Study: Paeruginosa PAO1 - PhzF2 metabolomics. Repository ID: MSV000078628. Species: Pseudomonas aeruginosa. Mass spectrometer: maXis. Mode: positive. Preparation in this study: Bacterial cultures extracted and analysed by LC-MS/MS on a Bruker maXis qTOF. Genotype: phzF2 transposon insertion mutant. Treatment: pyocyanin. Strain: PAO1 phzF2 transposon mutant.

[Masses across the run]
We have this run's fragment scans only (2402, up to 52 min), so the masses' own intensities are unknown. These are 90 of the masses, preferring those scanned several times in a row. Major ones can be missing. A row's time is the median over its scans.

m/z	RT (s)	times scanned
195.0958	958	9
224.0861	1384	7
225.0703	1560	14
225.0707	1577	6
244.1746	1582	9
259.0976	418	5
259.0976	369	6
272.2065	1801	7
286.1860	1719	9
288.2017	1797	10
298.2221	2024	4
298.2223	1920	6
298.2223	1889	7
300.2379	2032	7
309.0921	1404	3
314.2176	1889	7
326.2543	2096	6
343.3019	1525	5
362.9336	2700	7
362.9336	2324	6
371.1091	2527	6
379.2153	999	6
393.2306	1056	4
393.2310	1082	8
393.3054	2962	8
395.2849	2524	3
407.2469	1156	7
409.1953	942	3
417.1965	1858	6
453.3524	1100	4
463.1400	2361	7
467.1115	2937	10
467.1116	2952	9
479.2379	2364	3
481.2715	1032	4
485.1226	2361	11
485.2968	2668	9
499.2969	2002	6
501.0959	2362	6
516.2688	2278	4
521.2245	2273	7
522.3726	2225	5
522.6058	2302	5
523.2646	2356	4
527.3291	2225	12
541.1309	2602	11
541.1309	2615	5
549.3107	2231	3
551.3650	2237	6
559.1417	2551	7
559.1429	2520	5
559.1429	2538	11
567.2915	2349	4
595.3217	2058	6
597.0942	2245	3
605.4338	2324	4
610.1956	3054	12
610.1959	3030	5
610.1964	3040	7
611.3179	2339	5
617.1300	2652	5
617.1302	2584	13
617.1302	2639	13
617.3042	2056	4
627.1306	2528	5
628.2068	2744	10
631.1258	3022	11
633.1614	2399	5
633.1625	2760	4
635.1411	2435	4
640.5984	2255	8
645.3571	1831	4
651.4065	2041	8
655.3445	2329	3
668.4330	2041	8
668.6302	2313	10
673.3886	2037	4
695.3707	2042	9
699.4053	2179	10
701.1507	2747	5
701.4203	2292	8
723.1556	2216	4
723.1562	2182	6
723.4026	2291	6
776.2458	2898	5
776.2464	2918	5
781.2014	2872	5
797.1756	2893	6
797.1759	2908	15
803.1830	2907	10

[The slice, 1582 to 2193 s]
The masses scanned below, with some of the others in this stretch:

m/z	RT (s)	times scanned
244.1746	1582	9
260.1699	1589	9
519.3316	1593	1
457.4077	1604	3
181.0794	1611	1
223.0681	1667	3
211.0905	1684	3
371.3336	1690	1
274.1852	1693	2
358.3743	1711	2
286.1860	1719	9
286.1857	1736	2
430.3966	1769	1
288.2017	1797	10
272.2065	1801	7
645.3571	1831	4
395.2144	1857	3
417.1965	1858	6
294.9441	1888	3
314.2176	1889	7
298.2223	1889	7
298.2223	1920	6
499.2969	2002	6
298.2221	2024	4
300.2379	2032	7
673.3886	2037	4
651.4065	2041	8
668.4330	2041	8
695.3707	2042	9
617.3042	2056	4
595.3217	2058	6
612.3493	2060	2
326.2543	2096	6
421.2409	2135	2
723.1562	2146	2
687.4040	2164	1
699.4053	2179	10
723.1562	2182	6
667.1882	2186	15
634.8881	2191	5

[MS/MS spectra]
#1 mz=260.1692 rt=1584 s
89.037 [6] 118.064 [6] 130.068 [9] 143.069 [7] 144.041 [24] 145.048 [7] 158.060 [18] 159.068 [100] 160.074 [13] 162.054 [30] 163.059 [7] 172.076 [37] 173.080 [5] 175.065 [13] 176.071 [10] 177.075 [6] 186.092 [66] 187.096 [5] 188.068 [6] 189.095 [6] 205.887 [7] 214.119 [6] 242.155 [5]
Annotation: Reads as calcium adduct ion (CaC15H26N+).

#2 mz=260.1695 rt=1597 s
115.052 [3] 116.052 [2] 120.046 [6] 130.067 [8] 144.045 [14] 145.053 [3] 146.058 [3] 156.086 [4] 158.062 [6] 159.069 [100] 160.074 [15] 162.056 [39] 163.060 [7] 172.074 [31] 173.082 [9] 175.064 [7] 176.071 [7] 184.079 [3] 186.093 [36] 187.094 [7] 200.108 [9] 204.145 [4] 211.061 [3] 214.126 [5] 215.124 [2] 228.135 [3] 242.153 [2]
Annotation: Reads as calcium adduct ion (CaC15H26N+).

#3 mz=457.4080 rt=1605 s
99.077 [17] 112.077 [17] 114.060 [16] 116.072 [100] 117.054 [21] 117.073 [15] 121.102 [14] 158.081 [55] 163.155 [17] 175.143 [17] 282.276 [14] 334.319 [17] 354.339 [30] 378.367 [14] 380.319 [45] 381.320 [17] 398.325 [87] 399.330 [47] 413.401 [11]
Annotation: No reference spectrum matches. No formula scored well. Small ions: 163.155 C6H19N4O+, 121.102 C9H13+, 117.054 C5H9O3+, 116.072 C5H10NO2+.

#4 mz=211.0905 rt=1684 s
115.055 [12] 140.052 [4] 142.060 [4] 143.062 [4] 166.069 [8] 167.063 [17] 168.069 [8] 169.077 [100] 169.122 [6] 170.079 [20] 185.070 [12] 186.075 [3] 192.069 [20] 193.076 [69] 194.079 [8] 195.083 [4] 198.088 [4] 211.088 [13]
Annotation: [M+H]+ of C13H10N2O; best candidate, uncertain: 1-acetyl beta carboline, CC(=O)c1nccc2c1[nH]c1ccccc12.
Ranked candidates for C13H10N2O [M+H]+:
  1-acetyl beta carboline, CC(=O)c1nccc2c1[nH]c1ccccc12: 0.55
  1-(9H-pyrido[3,4-b]indol-3-yl)ethanone, CC(=O)c1cc2c(cn1)[nH]c1ccccc12: 0.04
  other: 0.41
Peaks:
  115.055 C9H7+ (C4H4N2O lost)
  169.077 C11H9N2+ (C2H2O lost)
  185.070 C11H9N2O+ (C2H2 lost)
  193.076 C13H9N2+ (H2O lost)
  211.088 precursor

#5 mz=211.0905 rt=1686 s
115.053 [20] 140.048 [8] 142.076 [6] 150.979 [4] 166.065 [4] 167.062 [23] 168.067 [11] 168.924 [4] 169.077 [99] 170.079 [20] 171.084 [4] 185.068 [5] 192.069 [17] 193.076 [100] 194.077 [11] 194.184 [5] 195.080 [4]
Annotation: [M+H]+ of C13H10N2O; best candidate, uncertain: 1-acetyl beta carboline, CC(=O)c1nccc2c1[nH]c1ccccc12.
Ranked candidates for C13H10N2O [M+H]+:
  1-acetyl beta carboline, CC(=O)c1nccc2c1[nH]c1ccccc12: 0.55
  1-(9H-pyrido[3,4-b]indol-3-yl)ethanone, CC(=O)c1cc2c(cn1)[nH]c1ccccc12: 0.04
  other: 0.41
Peaks:
  115.053 C9H7+ (C4H4N2O lost)
  140.048 C10H6N+ (C3H5NO lost)
  166.065 C12H8N+ (CH3NO lost)
  169.077 C11H9N2+ (C2H2O lost)
  193.076 C13H9N2+ (H2O lost)

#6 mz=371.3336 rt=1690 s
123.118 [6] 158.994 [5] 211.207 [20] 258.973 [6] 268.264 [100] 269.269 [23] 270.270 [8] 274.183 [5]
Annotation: Tentative composition C21H43N2O3+.
Peaks:
  123.118 C9H15+
  211.207 C14H27O+
  268.264 C17H34NO+

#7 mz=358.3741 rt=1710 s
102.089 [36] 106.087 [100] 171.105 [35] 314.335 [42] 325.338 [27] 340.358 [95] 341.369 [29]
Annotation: Ion formula C22H48NO2+; adduct and structure open. This scan alone may not settle the call.
Ranked candidates for C22H44O2 [M+NH4]+:
  behenic-acid, CCCCCCCCCCCCCCCCCCCCCC(=O)O: 0.13
  other: 0.87
Peaks:
  106.087 C4H12NO2+
  340.358 C22H46NO+ (H2O lost)

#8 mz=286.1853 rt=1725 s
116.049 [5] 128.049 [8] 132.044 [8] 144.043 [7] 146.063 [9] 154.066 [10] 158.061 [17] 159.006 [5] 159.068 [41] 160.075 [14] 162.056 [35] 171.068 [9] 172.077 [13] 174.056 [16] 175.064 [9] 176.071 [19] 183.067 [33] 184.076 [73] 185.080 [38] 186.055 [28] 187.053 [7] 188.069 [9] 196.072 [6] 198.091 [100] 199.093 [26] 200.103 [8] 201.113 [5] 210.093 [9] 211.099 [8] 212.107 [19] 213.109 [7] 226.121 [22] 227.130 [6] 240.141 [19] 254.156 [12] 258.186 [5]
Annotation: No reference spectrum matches. No formula scored well. Losses from the precursor: CH4O to 254.156, C2H6O to 240.141.

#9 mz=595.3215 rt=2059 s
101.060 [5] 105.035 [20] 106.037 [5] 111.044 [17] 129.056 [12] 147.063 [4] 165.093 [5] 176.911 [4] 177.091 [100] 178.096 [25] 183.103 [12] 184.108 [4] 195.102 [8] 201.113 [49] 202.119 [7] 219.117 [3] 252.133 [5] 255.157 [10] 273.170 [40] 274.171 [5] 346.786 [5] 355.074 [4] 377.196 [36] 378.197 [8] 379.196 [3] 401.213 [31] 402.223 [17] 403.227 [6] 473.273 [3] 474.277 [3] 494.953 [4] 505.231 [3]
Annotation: Tentative composition C31H47O11+.
Peaks:
  101.060 C5H9O2+
  105.035 C7H5O+
  111.044 C6H7O2+
  129.056 C6H9O3+
  177.091 C11H13O2+
  183.103 C10H15O3+
  195.102 C11H15O3+
  201.113 C10H17O4+
  255.157 C14H23O4+
  273.170 C14H25O5+
  377.196 C21H29O6+

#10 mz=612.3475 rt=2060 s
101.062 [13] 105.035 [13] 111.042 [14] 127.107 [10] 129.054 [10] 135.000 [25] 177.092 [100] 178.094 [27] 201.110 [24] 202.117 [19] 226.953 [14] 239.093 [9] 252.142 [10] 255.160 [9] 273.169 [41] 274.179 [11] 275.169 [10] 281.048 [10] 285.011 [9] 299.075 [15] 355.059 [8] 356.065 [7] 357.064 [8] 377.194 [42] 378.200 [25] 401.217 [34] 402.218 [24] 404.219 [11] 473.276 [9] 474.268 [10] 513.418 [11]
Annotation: Tentative composition C31H50NO11+. Another ion of the same compound would help confirm this.
Peaks:
  105.035 C7H5O+
  129.054 C6H9O3+
  177.092 C11H13O2+
  239.093 C12H15O5+
  252.142 C10H22NO6+
  255.160 C14H23O4+
  273.169 C14H25O5+
  274.179 C17H24NO2+
  299.075 C13H15O8+
  377.194 C21H29O6+
  401.217 C20H33O8+
  473.276 C24H41O9+
  474.268 C23H40NO9+

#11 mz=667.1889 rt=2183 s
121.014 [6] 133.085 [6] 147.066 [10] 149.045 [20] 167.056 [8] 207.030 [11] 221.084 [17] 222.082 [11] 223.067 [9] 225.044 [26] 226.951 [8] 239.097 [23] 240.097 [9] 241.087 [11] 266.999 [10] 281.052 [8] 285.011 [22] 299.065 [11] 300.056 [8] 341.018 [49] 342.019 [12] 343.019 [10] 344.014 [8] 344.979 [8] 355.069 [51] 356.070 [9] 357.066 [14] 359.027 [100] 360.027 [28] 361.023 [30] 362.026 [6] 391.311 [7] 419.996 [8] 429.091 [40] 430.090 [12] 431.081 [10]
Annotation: Likely siloxane background ion.

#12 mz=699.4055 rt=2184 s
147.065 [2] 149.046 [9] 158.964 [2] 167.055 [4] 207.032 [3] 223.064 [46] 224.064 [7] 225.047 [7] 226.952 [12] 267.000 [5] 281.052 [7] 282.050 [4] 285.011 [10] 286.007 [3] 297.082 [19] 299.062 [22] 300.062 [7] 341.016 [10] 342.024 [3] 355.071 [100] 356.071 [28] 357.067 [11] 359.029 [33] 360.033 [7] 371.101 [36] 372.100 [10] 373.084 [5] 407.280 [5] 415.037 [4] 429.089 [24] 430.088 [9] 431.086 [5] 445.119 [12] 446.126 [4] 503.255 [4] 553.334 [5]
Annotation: Likely siloxane background ion.

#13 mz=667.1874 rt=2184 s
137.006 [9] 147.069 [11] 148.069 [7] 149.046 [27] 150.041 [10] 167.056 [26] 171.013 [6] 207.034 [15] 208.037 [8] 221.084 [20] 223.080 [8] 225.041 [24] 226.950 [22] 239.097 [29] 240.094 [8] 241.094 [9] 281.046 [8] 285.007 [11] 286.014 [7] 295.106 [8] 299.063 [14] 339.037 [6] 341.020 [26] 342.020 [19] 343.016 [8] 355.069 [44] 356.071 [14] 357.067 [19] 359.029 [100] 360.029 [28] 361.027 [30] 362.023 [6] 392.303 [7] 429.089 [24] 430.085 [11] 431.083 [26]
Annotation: Likely siloxane background ion.

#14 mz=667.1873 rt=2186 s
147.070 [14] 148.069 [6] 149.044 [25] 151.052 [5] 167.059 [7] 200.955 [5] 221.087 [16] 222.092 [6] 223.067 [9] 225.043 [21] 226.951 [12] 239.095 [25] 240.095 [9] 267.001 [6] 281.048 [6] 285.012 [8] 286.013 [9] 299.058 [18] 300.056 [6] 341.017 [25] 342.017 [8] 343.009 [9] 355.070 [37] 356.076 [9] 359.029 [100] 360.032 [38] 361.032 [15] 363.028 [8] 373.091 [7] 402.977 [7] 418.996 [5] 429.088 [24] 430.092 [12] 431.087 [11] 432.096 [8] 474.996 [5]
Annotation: Likely siloxane background ion.

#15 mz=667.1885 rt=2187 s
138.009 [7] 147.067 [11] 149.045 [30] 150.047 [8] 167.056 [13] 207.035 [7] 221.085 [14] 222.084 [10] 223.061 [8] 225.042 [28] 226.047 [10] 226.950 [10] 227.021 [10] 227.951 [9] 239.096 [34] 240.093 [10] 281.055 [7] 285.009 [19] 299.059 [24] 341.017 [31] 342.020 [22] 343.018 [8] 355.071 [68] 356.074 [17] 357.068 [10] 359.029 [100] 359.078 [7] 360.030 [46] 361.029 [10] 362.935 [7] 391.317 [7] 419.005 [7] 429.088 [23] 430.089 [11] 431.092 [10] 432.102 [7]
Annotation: Likely siloxane background ion.

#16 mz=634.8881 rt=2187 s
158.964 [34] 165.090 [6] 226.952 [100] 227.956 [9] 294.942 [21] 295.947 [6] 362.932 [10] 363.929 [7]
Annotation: Likely inorganic or metal-containing ion.

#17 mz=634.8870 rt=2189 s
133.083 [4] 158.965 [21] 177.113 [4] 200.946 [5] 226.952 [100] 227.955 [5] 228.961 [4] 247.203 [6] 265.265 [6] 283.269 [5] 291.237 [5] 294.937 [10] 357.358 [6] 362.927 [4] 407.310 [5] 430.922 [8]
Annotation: Likely inorganic or metal-containing ion.

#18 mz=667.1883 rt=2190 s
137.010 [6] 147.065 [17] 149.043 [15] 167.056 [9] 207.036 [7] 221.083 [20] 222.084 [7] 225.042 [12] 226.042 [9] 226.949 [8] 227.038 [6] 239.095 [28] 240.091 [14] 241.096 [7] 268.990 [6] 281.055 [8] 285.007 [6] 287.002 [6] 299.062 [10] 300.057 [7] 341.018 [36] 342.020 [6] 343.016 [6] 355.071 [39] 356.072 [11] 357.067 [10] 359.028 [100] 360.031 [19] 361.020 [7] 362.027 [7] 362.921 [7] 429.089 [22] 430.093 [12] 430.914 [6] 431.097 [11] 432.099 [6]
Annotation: Likely siloxane background ion.

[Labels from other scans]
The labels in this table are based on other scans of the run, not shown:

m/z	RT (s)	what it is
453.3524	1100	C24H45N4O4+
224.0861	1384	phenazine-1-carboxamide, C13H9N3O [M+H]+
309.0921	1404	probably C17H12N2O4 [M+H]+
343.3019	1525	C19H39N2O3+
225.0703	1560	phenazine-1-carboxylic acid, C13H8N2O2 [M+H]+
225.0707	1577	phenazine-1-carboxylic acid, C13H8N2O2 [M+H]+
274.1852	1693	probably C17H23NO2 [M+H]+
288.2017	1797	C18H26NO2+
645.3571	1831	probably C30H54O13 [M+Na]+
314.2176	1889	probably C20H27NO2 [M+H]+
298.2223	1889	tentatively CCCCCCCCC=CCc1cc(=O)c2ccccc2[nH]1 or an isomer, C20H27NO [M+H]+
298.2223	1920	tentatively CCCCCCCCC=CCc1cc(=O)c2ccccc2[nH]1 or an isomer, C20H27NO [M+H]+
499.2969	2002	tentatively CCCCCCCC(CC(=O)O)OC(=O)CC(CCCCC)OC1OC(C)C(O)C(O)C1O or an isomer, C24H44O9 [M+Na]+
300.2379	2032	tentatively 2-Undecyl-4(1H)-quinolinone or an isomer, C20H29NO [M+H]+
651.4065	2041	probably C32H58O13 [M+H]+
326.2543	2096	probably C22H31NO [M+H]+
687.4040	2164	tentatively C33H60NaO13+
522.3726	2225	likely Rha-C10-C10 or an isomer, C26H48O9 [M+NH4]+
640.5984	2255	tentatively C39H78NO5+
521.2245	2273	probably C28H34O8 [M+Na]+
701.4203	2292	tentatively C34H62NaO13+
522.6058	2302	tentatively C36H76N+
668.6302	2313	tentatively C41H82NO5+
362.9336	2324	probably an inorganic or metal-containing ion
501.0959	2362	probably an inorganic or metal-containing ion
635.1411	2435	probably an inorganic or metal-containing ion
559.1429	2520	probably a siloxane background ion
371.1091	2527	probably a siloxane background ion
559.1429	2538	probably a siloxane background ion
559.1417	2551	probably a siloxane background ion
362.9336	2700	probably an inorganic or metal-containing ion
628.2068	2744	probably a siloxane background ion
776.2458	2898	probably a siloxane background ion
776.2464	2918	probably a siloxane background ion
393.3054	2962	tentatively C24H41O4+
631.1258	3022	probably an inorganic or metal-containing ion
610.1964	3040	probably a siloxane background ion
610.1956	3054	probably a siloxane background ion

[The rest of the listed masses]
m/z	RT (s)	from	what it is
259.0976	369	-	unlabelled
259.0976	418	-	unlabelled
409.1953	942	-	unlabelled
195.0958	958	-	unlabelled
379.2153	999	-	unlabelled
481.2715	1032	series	likely an ethoxylated polymer, in a series with steps of C2H4O
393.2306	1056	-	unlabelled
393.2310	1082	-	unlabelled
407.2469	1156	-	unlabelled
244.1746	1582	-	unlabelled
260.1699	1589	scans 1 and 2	probably a calcium adduct ion
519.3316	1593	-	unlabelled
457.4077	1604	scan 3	unlabelled
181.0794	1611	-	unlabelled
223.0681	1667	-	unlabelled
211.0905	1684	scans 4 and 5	tentatively 1-acetyl beta carboline, C13H10N2O [M+H]+
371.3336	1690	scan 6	tentatively C21H43N2O3+
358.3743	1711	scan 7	probably C22H48NO2+
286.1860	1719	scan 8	unlabelled
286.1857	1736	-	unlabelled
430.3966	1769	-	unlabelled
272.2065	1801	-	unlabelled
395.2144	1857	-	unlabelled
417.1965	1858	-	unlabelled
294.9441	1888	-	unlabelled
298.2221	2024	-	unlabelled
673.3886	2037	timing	probably [M+Na]+ of the molecule that gives 651.4065 (C32H58O13)
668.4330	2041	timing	probably [M+NH4]+ of the molecule that gives 651.4065 (C32H58O13)
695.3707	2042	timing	probably [M+2Na-H]+ of the molecule that gives 651.4065 (C32H58O13)
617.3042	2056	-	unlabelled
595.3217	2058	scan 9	tentatively C31H47O11+
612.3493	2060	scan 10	tentatively C31H50NO11+
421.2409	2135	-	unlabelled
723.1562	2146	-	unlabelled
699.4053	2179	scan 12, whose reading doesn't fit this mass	unlabelled
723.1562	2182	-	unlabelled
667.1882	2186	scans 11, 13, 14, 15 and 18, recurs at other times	probably a siloxane background ion (perhaps background, or a peak's tail)
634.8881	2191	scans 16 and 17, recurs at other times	probably an inorganic or metal-containing ion (perhaps background, or a peak's tail)
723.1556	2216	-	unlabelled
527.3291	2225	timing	probably [M+Na]+ of the molecule that gives 522.3726 (likely Rha-C10-C10 or an isomer)
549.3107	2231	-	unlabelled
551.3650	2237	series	likely an ethoxylated polymer, in a series with steps of C2H4O
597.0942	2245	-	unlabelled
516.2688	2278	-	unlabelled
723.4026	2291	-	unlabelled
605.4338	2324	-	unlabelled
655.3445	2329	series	likely an ethoxylated polymer, in a series with steps of C2H4O
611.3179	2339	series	likely an ethoxylated polymer, in a series with steps of C2H4O
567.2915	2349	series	likely an ethoxylated polymer, in a series with steps of C2H4O
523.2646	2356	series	likely an ethoxylated polymer, in a series with steps of C2H4O
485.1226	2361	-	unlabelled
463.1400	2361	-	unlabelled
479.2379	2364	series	likely an ethoxylated polymer, in a series with steps of C2H4O
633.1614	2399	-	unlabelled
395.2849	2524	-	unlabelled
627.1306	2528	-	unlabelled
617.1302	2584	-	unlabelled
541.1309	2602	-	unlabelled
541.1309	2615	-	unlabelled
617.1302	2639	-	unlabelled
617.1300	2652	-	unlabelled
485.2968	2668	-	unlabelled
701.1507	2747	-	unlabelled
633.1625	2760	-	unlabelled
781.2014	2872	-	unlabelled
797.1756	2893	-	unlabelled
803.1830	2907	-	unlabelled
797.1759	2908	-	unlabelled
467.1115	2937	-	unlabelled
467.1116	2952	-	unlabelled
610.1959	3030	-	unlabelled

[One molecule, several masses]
- At 2041 s, 4 masses probably come from one molecule, C32H58O13: 651.4065 [M+H]+, 673.3886 [M+Na]+, 668.4330 [M+NH4]+ and 695.3707 [M+2Na-H]+.
- At 2225 s, 2 masses probably come from one molecule, likely Rha-C10-C10 or an isomer (C26H48O9): 522.3726 [M+NH4]+ and 527.3291 [M+Na]+.